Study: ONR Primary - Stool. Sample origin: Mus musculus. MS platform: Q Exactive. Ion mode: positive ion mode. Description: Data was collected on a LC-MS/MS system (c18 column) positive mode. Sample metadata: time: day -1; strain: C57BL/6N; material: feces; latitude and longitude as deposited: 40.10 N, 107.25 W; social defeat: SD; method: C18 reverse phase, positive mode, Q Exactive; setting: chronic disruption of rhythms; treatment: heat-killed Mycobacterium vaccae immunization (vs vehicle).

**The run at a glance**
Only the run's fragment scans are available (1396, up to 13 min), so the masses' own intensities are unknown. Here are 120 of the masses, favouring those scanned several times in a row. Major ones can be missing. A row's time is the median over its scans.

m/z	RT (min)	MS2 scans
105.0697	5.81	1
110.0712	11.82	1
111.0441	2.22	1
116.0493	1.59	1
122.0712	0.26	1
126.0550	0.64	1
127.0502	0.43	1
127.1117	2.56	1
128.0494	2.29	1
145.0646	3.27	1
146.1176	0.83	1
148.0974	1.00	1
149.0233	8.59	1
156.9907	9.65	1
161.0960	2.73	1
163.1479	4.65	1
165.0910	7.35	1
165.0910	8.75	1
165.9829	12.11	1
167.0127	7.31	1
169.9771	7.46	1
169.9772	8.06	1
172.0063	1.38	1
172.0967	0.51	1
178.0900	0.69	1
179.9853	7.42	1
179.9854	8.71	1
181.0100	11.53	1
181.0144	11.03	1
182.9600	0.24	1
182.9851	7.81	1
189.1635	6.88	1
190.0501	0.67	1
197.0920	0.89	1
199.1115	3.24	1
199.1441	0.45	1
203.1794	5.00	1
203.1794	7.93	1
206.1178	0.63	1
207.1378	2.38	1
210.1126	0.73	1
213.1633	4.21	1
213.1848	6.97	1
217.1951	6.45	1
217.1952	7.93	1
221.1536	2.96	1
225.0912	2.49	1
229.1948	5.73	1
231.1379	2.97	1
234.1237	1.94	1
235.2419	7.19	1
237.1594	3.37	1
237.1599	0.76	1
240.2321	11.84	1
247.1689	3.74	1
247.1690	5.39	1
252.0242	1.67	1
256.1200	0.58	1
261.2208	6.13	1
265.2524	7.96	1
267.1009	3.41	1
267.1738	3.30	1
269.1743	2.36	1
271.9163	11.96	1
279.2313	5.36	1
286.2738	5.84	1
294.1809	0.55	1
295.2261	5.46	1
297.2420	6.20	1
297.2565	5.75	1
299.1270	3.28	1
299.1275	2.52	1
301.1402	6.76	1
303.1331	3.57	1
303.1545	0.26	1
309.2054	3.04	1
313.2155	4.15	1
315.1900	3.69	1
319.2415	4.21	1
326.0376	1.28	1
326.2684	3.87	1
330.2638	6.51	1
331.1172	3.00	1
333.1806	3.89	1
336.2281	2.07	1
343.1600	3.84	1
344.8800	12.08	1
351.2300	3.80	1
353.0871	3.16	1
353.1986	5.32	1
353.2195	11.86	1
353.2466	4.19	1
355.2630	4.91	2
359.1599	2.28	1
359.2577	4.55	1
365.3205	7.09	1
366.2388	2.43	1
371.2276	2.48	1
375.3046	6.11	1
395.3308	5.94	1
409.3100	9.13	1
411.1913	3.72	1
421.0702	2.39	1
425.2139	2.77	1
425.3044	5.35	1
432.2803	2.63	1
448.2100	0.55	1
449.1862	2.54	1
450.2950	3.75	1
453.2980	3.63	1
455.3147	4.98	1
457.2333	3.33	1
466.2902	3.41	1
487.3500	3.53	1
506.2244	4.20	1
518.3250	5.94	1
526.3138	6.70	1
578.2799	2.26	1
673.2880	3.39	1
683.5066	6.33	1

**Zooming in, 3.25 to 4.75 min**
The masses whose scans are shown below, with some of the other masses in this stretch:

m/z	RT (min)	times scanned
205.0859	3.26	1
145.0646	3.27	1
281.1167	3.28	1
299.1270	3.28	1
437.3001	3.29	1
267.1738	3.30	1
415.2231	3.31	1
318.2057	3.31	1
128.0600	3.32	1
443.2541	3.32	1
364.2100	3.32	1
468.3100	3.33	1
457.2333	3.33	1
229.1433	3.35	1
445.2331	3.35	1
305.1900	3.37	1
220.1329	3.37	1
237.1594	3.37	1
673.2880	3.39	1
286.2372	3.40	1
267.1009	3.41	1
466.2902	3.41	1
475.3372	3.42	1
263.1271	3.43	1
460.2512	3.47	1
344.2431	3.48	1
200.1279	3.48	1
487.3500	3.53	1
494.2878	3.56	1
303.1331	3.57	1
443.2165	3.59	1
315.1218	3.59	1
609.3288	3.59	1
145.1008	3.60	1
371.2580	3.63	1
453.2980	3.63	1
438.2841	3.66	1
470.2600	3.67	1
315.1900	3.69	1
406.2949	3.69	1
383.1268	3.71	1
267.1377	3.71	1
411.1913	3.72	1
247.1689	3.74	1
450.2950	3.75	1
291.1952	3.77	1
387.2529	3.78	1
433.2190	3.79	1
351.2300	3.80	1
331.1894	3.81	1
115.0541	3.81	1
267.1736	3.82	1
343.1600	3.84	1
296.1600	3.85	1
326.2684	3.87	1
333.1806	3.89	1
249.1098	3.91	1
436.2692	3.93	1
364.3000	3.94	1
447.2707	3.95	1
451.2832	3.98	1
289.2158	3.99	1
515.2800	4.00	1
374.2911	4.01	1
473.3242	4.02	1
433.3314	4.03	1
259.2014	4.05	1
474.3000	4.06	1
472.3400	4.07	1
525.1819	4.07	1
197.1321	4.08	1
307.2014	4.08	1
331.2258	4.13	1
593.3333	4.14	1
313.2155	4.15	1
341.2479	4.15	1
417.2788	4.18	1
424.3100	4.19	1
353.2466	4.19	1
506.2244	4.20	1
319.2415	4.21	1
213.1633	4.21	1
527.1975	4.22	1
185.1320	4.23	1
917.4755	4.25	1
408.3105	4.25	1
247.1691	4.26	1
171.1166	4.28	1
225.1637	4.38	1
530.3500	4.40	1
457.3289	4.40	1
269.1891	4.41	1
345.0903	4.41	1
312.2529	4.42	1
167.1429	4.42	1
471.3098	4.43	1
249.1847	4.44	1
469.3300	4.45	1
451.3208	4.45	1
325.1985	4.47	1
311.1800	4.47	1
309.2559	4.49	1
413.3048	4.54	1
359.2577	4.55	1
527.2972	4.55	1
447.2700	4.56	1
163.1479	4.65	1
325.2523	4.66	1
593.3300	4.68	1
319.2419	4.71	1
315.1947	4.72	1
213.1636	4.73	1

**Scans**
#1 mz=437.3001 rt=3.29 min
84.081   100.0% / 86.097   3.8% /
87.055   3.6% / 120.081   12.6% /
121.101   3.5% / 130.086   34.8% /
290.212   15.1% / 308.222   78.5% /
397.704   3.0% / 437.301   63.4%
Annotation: Tentative formulas, best first: C24H41N2O5+, score 0.81. If C24H41N2O5+: assigned ions: 308.222 C18H30NO3+, 290.212 C18H28NO2+, 130.086 C6H12NO2+, 120.081 C8H10N+, 84.081 C5H10N+.

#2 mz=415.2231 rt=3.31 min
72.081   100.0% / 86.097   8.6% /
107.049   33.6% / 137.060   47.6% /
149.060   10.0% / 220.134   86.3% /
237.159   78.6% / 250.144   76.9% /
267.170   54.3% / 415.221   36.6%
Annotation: Likely formula C23H30N2O5 ([M+H]+, ion C23H31N2O5+). Confidence 0.99. Class: Phenols.
Structure candidates for C23H30N2O5 [M+H]+, most likely first: COc1cc(CCC(=O)NCCCCNC(=O)CCc2ccc(O)cc2)ccc1O (in silico): 21%; none of these: 79%
Peak formulas, by exact mass: 72.081 = C4H10N+; 86.097 = C5H12N+; 107.049 = C7H7O+; 137.060 = C8H9O2+; 149.060 = C9H9O2+; 220.134 = C13H18NO2+; 237.159 = C13H21N2O2+; 250.144 = C14H20NO3+; 267.170 = C14H23N2O3+; 415.221 = C23H31N2O5+ (precursor)

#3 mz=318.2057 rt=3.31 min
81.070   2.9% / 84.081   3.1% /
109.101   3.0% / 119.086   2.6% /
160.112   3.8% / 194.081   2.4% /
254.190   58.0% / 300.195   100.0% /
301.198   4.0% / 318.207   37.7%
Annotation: Ion formula C19H28NO3+; adduct and structure open. Confidence 1.00.
Peak formulas, by exact mass: 254.190 = C18H24N+; 300.195 = C19H26NO2+; 318.207 = C19H28NO3+ (precursor)

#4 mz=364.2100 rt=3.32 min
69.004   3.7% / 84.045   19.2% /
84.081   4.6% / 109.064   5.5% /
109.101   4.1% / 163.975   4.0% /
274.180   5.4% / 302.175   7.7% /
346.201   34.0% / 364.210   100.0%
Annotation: Ion formula probably C18H31NNaO5+. This scan alone may not settle the call.

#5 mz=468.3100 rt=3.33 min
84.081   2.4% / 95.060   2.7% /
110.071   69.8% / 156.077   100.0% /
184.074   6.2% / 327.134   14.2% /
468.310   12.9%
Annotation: Low-mass fragments fit 156.077 C6H10N3O2+, 110.071 C5H8N3+. Often a marker: 110.071 (histidine immonium); isomers are possible.

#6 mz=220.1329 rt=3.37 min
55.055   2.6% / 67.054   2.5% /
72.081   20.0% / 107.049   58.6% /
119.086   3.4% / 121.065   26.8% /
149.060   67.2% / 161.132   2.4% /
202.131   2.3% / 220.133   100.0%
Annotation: Ion formula C13H18NO2+; adduct and structure open. Confidence 1.00.
Peak formulas, by exact mass: 72.081 = C4H10N+; 107.049 = C7H7O+; 119.086 = C9H11+; 121.065 = C8H9O+; 149.060 = C9H9O2+; 220.133 = C13H18NO2+ (precursor)

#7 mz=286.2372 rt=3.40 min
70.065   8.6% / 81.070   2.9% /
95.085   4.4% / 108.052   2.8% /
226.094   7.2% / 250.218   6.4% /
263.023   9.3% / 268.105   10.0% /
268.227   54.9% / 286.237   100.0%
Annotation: Likely formula C16H31NO3 ([M+H]+, ion C16H32NO3+). Confidence 0.91.
Structure candidates for C16H31NO3 [M+H]+, most likely first: CC1NC(CCCCCCCCCC(=O)O)CCC1O (in silico): 16%; 10-hydroxy-11-piperidin-1-ylundecanoic acid, O=C(O)CCCCCCCCC(O)CN1CCCCC1: 7%; none of these: 77%
Peak formulas, by exact mass: 70.065 = C4H8N+; 81.070 = C6H9+; 95.085 = C7H11+; 268.227 = C16H30NO2+; 286.237 = C16H32NO3+ (precursor)

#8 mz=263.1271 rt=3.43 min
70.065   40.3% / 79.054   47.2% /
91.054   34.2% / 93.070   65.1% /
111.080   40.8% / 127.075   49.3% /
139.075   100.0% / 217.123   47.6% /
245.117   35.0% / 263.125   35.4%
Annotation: Neutral losses: H2O to 245.117. Low-mass fragments fit 127.075 C7H11O2+, 111.080 C7H11O+, 93.070 C7H9+, 91.054 C7H7+, 79.054 C6H7+, 70.065 C4H8N+. Often a marker: 91.054 (benzyl or tropylium), 70.065 (proline immonium); isomers are possible.

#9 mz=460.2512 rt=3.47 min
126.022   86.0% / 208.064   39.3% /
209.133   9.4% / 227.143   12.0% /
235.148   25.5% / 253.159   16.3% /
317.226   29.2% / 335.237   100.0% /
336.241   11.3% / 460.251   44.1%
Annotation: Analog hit: a known compound | CC(CCC(=O)NCCS(=O)(=O)O)C1CCC2C3C(O)CC4CC(=O)CCC4(C)C3CC(O)C12C | [M+H-2H2O]+ | delta -18.0106 | -H2O. 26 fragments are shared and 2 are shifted. That gives C26H38NO4S+. The link is tentative.
Peak formulas, by exact mass: 126.022 = C2H8NO3S+; 208.064 = C7H14NO4S+; 209.133 = C16H17+; 227.143 = C16H19O+; 235.148 = C18H19+; 253.159 = C18H21O+; 317.226 = C24H29+; 335.237 = C24H31O+; 460.251 = C26H38NO4S+ (precursor)

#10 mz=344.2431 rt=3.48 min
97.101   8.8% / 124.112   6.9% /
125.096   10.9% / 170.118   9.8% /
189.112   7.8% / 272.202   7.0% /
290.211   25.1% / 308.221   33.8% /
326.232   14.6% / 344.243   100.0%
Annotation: Ion formula C18H34NO5+; adduct and structure open. Confidence 0.99.
Peak formulas, by exact mass: 97.101 = C7H13+; 124.112 = C8H14N+; 125.096 = C8H13O+; 170.118 = C9H16NO2+; 189.112 = C9H17O4+; 272.202 = C18H26NO+; 290.211 = C18H28NO2+; 308.221 = C18H30NO3+; 326.232 = C18H32NO4+; 344.243 = C18H34NO5+ (precursor)

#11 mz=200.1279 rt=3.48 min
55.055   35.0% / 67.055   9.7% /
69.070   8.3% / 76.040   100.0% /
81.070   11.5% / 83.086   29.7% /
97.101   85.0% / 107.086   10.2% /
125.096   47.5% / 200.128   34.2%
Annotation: Level 3: related to *N=CC(=O)O with * = one 8:1 acyl chain, with +H2 (+2.0157 Da). (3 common, 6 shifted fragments) Ion C10H18NO3+, neutral C10H17NO3. The link is tentative.
Peak formulas, by exact mass: 55.055 = C4H7+; 67.055 = C5H7+; 69.070 = C5H9+; 76.040 = C2H6NO2+; 81.070 = C6H9+; 83.086 = C6H11+; 97.101 = C7H13+; 107.086 = C8H11+; 125.096 = C8H13O+; 200.128 = C10H18NO3+ (precursor)

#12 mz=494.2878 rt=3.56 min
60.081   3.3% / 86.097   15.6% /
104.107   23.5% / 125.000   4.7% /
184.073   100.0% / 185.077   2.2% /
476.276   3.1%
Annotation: Likely formula C23H44NO8P ([M+H]+, ion C23H45NO8P+). Confidence 0.77.
Peak formulas, by exact mass: 86.097 = C5H12N+; 104.107 = C5H14NO+; 125.000 = C2H6O4P+; 184.073 = C5H15NO4P+

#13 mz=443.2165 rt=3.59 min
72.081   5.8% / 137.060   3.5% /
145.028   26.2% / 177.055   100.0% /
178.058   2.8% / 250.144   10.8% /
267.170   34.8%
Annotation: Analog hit: Diferuloyl putrescine | COc1cc(C=CC(=O)NCCCCNC(=O)C=Cc2ccc(O)c(OC)c2)ccc1O | [M+H]+ | delta +2.0157 | +H2. 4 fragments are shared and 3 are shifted. Formula C24H30N2O6, [M+H]+. Reads as two more hydrogens (a reduced form). The formula is firmer than the structure.
Peak formulas, by exact mass: 145.028 = C9H5O2+; 177.055 = C10H9O3+; 250.144 = C14H20NO3+; 267.170 = C14H23N2O3+

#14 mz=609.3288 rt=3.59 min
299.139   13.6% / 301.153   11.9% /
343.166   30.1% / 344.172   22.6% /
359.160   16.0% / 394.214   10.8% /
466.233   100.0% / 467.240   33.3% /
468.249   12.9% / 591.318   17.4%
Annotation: Likely formula C33H44N4O7 ([M+H]+, ion C33H45N4O7+). Confidence 0.99.
Peak formulas, by exact mass: 299.139 = C17H19N2O3+; 301.153 = C14H23NO6+•; 343.166 = C19H23N2O4+; 344.172 = C16H26NO7+; 359.160 = C19H23N2O5+; 394.214 = C25H30O4+•; 466.233 = C26H32N3O5+; 467.240 = C26H33N3O5+•; 468.249 = C26H34N3O5+; 591.318 = C33H43N4O6+

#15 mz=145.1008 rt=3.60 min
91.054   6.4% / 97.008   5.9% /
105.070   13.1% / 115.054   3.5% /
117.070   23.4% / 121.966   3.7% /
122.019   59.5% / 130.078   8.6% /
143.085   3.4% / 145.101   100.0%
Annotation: Ion formula C11H13+; adduct and structure open. May be an in-source fragment.

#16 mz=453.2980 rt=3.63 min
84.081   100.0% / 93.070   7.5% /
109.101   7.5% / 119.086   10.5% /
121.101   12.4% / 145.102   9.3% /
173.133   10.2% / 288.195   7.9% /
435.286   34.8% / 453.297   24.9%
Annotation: Low-mass fragments fit 173.133 C13H17+, 121.101 C9H13+, 119.086 C9H11+, 109.101 C8H13+, 93.070 C7H9+, 84.081 C5H10N+. Often a marker: 84.081 (lysine or pipecolate immonium); isomers are possible.

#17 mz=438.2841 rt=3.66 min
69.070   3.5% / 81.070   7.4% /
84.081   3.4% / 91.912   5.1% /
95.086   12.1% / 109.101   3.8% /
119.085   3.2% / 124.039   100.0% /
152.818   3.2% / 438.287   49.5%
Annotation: Ion formula probably C24H40NO6+. This spectrum alone may not be enough to confirm it. Confidence 0.72.
Peak formulas, by exact mass: 81.070 = C6H9+; 95.086 = C7H11+; 438.287 = C24H40NO6+ (precursor)

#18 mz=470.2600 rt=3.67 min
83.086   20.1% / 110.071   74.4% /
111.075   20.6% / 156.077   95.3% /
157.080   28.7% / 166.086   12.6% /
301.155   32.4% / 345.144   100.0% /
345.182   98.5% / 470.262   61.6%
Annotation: Low-mass fragments fit 156.077 C6H10N3O2+, 110.071 C5H8N3+, 83.086 C6H11+. Often a marker: 110.071 (histidine immonium); isomers are possible.

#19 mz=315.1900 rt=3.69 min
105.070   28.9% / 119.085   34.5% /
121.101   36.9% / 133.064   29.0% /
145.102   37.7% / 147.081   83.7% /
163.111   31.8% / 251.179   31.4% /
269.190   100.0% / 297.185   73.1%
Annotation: Low-mass fragments fit 145.102 C11H13+, 121.101 C9H13+, 119.085 C9H11+, 105.070 C8H9+.

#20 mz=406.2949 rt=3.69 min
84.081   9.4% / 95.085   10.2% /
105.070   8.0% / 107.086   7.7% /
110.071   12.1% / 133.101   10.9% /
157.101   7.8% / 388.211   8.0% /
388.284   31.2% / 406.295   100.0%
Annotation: Ion formula C24H40NO4+; adduct and structure open. Confidence 0.97.
Structure candidates for C24H39NO4 [M+H]+, most likely first: CC12CCC3C(CCC4CC(=O)C(=CN(CCO)CCO)CC43C)C1CCC2O: 19%; CC(CCC(=O)O)C1CCC2C3CCC4CC(O)CCC4(C)C3CC(=O)NC12C: 8%; CC(CCC(=O)O)C1CCC2C3C(=NO)CC4CC(O)CCC4(C)C3CCC12C: 6%; none of these: 67%
Peak formulas, by exact mass: 84.081 = C5H10N+; 95.085 = C7H11+; 105.070 = C8H9+; 107.086 = C8H11+; 133.101 = C10H13+; 157.101 = C12H13+; 388.284 = C24H38NO3+; 406.295 = C24H40NO4+ (precursor)

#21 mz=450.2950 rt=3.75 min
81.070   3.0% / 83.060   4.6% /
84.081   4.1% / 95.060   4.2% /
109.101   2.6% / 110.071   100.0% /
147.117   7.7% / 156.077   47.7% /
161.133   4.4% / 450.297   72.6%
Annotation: Ion formula C24H40N3O5+; adduct and structure open. Confidence 0.99. Class: Carboxylic acids and derivatives.
Peak formulas, by exact mass: 83.060 = C4H7N2+; 84.081 = C5H10N+; 95.060 = C5H7N2+; 110.071 = C5H8N3+; 147.117 = C11H15+; 156.077 = C6H10N3O2+; 161.133 = C12H17+; 450.297 = C24H40N3O5+ (precursor)

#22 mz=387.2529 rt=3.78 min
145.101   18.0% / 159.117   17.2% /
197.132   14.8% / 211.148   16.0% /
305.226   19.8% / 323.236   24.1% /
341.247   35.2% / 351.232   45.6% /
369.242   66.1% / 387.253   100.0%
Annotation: Ion formula C24H35O4+; adduct and structure open. Confidence 1.00.
Peak formulas, by exact mass: 145.101 = C11H13+; 159.117 = C12H15+; 197.132 = C15H17+; 211.148 = C16H19+; 305.226 = C23H29+; 323.236 = C23H31O+; 341.247 = C23H33O2+; 351.232 = C24H31O2+; 369.242 = C24H33O3+; 387.253 = C24H35O4+ (precursor)

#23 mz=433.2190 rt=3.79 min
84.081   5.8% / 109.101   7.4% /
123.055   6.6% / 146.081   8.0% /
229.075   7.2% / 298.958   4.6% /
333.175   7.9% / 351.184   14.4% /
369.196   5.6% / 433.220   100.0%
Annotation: Low-mass fragments fit 146.081 C6H12NO3+, 109.101 C8H13+, 84.081 C5H10N+. Often a marker: 84.081 (lysine or pipecolate immonium); isomers are possible.

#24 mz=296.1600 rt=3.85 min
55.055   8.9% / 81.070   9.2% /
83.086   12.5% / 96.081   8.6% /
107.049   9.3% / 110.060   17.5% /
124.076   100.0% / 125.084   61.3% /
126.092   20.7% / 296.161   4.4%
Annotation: Ion formula probably C14H22N3O4+. This spectrum alone may not be enough to confirm it. Confidence 0.57.
Peak formulas, by exact mass: 55.055 = C4H7+; 81.070 = C6H9+; 83.086 = C6H11+; 96.081 = C6H10N+; 107.049 = C7H7O+; 110.060 = C6H8NO+; 124.076 = C7H10NO+; 126.092 = C7H12NO+; 296.161 = C14H22N3O4+ (precursor)

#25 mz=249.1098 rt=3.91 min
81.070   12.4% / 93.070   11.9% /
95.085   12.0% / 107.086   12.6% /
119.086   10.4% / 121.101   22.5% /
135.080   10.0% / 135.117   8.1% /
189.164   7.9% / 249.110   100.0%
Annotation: Likely formula C12H18O4 ([M+Na]+, ion C12H18NaO4+). Confidence 0.87.
Peak formulas, by exact mass: 81.070 = C6H9+; 93.070 = C7H9+; 95.085 = C7H11+; 107.086 = C8H11+; 119.086 = C9H11+; 121.101 = C9H13+; 135.080 = C9H11O+; 135.117 = C10H15+; 249.110 = C12H18NaO4+ (precursor)

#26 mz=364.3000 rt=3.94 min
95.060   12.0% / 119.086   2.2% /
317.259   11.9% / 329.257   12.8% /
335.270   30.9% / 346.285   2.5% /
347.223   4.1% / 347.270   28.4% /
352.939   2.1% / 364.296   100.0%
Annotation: Low-mass fragments fit 119.086 C9H11+, 95.060 C5H7N2+.

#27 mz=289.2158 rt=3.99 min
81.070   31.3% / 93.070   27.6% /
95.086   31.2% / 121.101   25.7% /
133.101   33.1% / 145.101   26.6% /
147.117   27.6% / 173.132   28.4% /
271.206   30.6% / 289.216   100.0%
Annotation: Level 4: C19H29O2+.
Peak formulas, by exact mass: 81.070 = C6H9+; 93.070 = C7H9+; 95.086 = C7H11+; 121.101 = C9H13+; 133.101 = C10H13+; 145.101 = C11H13+; 147.117 = C11H15+; 173.132 = C13H17+; 271.206 = C19H27O+; 289.216 = C19H29O2+ (precursor)

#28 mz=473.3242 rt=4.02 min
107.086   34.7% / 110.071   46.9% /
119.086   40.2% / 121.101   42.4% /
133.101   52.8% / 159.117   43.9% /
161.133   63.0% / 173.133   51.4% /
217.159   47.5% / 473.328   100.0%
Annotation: Level 3: related to the [M+H-H2O]+ ion of Asiatic Acid, CC1CCC2(C(=O)O)CCC3(C)C(=CCC4C5(C)CC(O)C(O)C(C)(CO)C5CCC43C)C2C1C, with +O -CH2 (+1.9793 Da). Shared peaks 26, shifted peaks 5. That gives C29H45O5+. The formula is firmer than the structure.
Peak formulas, by exact mass: 107.086 = C8H11+; 119.086 = C9H11+; 121.101 = C9H13+; 133.101 = C10H13+; 159.117 = C12H15+; 161.133 = C12H17+; 173.133 = C13H17+; 217.159 = C15H21O+; 473.328 = C29H45O5+ (precursor)

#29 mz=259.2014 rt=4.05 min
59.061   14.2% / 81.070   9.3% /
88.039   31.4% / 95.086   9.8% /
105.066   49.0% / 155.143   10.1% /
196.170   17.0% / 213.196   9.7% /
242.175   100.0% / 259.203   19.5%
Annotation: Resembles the [M+H]+ spectrum of Asn-C10:0 (CCCCCCCCCC(=O)NC(CC(N)=O)C(=O)O, m/z 287.1965); the precursor differs by -CO. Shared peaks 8, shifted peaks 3. Likely C13H26N2O3, observed as [M+H]+. The scaffold is a hypothesis.
Peak formulas, by exact mass: 59.061 = C2H7N2+; 81.070 = C6H9+; 88.039 = C3H6NO2+; 95.086 = C7H11+; 105.066 = C3H9N2O2+; 155.143 = C10H19O+; 242.175 = C13H24NO3+; 259.203 = C13H27N2O3+ (precursor)

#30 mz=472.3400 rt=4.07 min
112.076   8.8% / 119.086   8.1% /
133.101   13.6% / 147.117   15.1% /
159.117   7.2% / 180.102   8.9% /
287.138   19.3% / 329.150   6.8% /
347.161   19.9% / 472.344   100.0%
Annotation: Ion formula probably C29H46NO4+. Another ion of the same compound would help confirm this. Confidence 0.56.
Peak formulas, by exact mass: 119.086 = C9H11+; 133.101 = C10H13+; 147.117 = C11H15+; 159.117 = C12H15+; 180.102 = C10H14NO2+; 472.344 = C29H46NO4+ (precursor)

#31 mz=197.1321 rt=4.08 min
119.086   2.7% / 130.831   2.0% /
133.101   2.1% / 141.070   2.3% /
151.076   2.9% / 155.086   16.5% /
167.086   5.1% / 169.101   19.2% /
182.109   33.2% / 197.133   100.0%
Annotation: Ion formula C15H17+; adduct and structure open. Confidence 1.00.
Peak formulas, by exact mass: 119.086 = C9H11+; 133.101 = C10H13+; 141.070 = C11H9+; 155.086 = C12H11+; 167.086 = C13H11+; 169.101 = C13H13+; 182.109 = C14H14+•; 197.133 = C15H17+ (precursor)

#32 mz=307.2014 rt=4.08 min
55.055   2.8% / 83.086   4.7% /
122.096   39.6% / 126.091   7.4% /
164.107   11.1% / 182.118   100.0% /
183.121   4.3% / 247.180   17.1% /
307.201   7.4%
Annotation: Ion formula probably C17H27N2O3+. Confidence 0.51.
Peak formulas, by exact mass: 83.086 = C6H11+; 122.096 = C8H12N+; 126.091 = C7H12NO+; 164.107 = C10H14NO+; 182.118 = C10H16NO2+; 247.180 = C15H23N2O+; 307.201 = C17H27N2O3+ (precursor)

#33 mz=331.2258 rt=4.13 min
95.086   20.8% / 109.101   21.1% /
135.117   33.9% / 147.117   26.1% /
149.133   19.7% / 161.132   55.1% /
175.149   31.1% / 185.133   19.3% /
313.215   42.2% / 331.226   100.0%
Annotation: Ion formula C21H31O3+; adduct and structure open. Confidence 0.99. Class: Steroids and steroid derivatives.
Peak formulas, by exact mass: 95.086 = C7H11+; 109.101 = C8H13+; 135.117 = C10H15+; 147.117 = C11H15+; 149.133 = C11H17+; 161.132 = C12H17+; 175.149 = C13H19+; 185.133 = C14H17+; 313.215 = C21H29O2+; 331.226 = C21H31O3+ (precursor)

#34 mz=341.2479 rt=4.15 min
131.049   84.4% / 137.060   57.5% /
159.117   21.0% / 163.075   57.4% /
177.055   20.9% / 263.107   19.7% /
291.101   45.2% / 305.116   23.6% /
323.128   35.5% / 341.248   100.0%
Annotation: Ion formula C23H33O2+; adduct and structure open. Confidence 0.99. Class: Steroids and steroid derivatives.
Peak formulas, by exact mass: 131.049 = C9H7O+; 137.060 = C8H9O2+; 159.117 = C12H15+; 163.075 = C10H11O2+; 341.248 = C23H33O2+ (precursor)

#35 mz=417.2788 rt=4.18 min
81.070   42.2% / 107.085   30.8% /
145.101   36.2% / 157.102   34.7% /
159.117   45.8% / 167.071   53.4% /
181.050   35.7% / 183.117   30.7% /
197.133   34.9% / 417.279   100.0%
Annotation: Ion formula probably C29H37O2+. Confidence 0.53.
Peak formulas, by exact mass: 81.070 = C6H9+; 107.085 = C8H11+; 145.101 = C11H13+; 157.102 = C12H13+; 159.117 = C12H15+; 183.117 = C14H15+; 197.133 = C15H17+; 417.279 = C29H37O2+ (precursor)

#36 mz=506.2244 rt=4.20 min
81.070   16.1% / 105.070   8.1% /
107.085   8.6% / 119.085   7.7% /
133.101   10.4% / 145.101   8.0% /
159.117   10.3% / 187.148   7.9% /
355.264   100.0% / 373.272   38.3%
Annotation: Low-mass fragments fit 159.117 C12H15+, 145.101 C11H13+, 133.101 C10H13+, 119.085 C9H11+, 107.085 C8H11+, 105.070 C8H9+, 81.070 C6H9+.

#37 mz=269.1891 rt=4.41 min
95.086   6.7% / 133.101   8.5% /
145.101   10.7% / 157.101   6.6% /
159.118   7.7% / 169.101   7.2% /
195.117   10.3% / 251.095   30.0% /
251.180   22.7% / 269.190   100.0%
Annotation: Ion formula probably C19H25O+. Confidence 0.78.
Structure candidates, most likely first: CC1CCC2=C3C=CC4=CC(=O)CCC4(C)C3CCC21 as [M+H]+: 13%; CC12CCC3C(C=CC4=CC=CCC43C)C1CCC2=O as [M+H]+: 11%; CC12C=CC(O)CC1=CCC1C2CCC2(C)C(=O)CCC12 as [M+H-H2O]+: 6%; none of these: 70%
Peak formulas, by exact mass: 95.086 = C7H11+; 133.101 = C10H13+; 145.101 = C11H13+; 157.101 = C12H13+; 159.118 = C12H15+; 169.101 = C13H13+; 195.117 = C15H15+; 251.180 = C19H23+; 269.190 = C19H25O+ (precursor)

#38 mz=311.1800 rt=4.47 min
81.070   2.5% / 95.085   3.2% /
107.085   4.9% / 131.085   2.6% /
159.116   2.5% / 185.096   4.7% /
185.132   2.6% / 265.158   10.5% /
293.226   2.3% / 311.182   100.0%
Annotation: Low-mass fragments fit 159.116 C12H15+, 131.085 C10H11+, 107.085 C8H11+, 95.085 C7H11+, 81.070 C6H9+.

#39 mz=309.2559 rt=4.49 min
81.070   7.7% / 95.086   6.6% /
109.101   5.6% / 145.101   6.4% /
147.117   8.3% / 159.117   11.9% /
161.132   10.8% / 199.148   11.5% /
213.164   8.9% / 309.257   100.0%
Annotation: Ion formula probably C23H33+. Another ion of the same compound would help confirm this. Confidence 0.82.
Peak formulas, by exact mass: 81.070 = C6H9+; 95.086 = C7H11+; 109.101 = C8H13+; 145.101 = C11H13+; 147.117 = C11H15+; 159.117 = C12H15+; 161.132 = C12H17+; 199.148 = C15H19+; 213.164 = C16H21+; 309.257 = C23H33+ (precursor)

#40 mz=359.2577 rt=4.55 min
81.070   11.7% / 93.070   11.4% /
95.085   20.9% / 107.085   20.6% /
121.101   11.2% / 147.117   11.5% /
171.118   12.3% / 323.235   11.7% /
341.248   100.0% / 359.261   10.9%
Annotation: Likely Norcholic acid, CC(CC(=O)O)C1CCC2C3C(O)CC4CC(O)CCC4(C)C3CC(O)C12C (C23H38O5, [M+H-2H2O]+). Confidence 0.74. Class: Steroids and steroid derivatives.
Structure candidates for C23H38O5 [M+H-2H2O]+, most likely first: Norcholic acid, CC(CC(=O)O)C1CCC2C3C(O)CC4CC(O)CCC4(C)C3CC(O)C12C: 74%; Noravicholic acid, CC(CC(=O)O)C1C(O)CC2C3C(O)CC4CC(O)CCC4(C)C3CCC21C: 5%; none of these: 21%
Peak formulas, by exact mass: 81.070 = C6H9+; 93.070 = C7H9+; 95.085 = C7H11+; 107.085 = C8H11+; 121.101 = C9H13+; 147.117 = C11H15+; 171.118 = C13H15+; 341.248 = C23H33O2+; 359.261 = C23H35O3+ (precursor)

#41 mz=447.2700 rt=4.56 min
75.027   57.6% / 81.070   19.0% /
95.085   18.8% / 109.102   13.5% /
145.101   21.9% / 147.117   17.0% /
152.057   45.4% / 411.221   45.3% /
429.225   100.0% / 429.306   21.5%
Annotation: Ion formula probably C24H40NaO6+. This scan alone may not settle the call.

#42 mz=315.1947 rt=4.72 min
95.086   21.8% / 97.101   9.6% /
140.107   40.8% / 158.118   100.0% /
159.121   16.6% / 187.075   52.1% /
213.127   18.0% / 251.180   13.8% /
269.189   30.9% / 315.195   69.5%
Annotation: Ion formula C20H27O3+; adduct and structure open. This scan alone may not settle the call.

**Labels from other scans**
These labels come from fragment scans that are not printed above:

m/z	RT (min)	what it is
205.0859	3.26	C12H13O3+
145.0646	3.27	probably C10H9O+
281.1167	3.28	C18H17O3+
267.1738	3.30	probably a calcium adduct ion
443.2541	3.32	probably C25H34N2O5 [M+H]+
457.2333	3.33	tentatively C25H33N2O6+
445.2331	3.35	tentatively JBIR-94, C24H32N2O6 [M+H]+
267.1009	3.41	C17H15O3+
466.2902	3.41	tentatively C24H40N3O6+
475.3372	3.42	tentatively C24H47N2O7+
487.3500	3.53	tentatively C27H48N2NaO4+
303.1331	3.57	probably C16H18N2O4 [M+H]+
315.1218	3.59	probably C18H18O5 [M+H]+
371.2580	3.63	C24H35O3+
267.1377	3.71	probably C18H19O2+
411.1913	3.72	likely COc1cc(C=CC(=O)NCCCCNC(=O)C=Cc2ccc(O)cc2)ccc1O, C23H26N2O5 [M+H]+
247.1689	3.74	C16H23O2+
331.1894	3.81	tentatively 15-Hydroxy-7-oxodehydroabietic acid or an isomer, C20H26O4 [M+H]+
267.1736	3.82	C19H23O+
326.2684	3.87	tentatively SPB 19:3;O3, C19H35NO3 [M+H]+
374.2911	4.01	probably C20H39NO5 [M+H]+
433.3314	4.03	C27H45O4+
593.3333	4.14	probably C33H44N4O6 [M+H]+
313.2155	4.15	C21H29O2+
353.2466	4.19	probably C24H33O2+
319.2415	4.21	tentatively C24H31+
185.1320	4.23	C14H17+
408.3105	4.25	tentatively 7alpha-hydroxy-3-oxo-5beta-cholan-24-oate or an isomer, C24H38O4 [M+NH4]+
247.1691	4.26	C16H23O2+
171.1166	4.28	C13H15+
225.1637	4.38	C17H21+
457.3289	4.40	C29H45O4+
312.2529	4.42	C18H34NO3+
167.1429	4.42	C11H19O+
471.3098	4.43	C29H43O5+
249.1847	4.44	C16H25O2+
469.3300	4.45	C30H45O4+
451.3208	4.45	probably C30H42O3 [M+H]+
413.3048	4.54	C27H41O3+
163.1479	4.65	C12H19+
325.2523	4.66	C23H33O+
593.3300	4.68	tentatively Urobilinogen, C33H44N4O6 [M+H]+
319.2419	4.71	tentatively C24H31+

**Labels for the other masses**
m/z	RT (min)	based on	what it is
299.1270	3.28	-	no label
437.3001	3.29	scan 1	no label
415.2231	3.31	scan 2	probably C23H30N2O5 [M+H]+
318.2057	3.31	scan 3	C19H28NO3+
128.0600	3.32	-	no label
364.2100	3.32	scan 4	tentatively C18H31NNaO5+
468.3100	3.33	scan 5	no label
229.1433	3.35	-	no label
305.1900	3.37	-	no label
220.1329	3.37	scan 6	C13H18NO2+
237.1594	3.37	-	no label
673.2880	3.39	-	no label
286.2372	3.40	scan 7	probably C16H31NO3 [M+H]+
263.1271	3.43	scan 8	no label
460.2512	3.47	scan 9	C26H38NO4S+
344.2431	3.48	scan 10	C18H34NO5+
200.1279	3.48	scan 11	C10H18NO3+
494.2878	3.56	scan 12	probably C23H44NO8P [M+H]+
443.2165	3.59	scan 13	probably C24H30N2O6 [M+H]+
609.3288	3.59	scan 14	probably C33H44N4O7 [M+H]+
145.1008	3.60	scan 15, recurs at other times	probably C11H13+ (perhaps background, or a peak's tail)
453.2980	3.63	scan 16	no label
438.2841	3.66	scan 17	tentatively C24H40NO6+
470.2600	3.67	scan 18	no label
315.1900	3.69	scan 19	no label
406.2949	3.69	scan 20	C24H40NO4+
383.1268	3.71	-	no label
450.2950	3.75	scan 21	C24H40N3O5+
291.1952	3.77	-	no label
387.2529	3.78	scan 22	C24H35O4+
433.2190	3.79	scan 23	no label
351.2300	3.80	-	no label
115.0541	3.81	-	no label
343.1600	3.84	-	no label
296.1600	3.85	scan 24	tentatively C14H22N3O4+
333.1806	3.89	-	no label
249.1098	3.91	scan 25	probably C12H18O4 [M+Na]+
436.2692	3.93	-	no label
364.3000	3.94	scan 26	no label
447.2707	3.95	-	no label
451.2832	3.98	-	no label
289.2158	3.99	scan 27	C19H29O2+
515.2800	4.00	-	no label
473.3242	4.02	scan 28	C29H45O5+
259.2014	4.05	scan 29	probably C13H26N2O3 [M+H]+
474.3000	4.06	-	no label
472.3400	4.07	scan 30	tentatively C29H46NO4+
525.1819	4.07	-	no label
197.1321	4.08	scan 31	C15H17+
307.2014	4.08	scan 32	tentatively C17H27N2O3+
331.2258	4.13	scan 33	C21H31O3+
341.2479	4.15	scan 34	C23H33O2+
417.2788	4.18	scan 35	tentatively C29H37O2+
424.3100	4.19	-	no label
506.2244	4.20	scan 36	no label
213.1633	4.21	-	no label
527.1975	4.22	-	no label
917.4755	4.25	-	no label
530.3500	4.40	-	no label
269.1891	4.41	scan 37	tentatively C19H25O+
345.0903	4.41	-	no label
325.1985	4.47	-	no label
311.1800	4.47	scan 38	no label
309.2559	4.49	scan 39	tentatively C23H33+
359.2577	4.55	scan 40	likely Norcholic acid, C23H38O5 [M+H-2H2O]+
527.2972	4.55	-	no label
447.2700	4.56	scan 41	tentatively C24H40NaO6+
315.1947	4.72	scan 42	probably C20H27O3+
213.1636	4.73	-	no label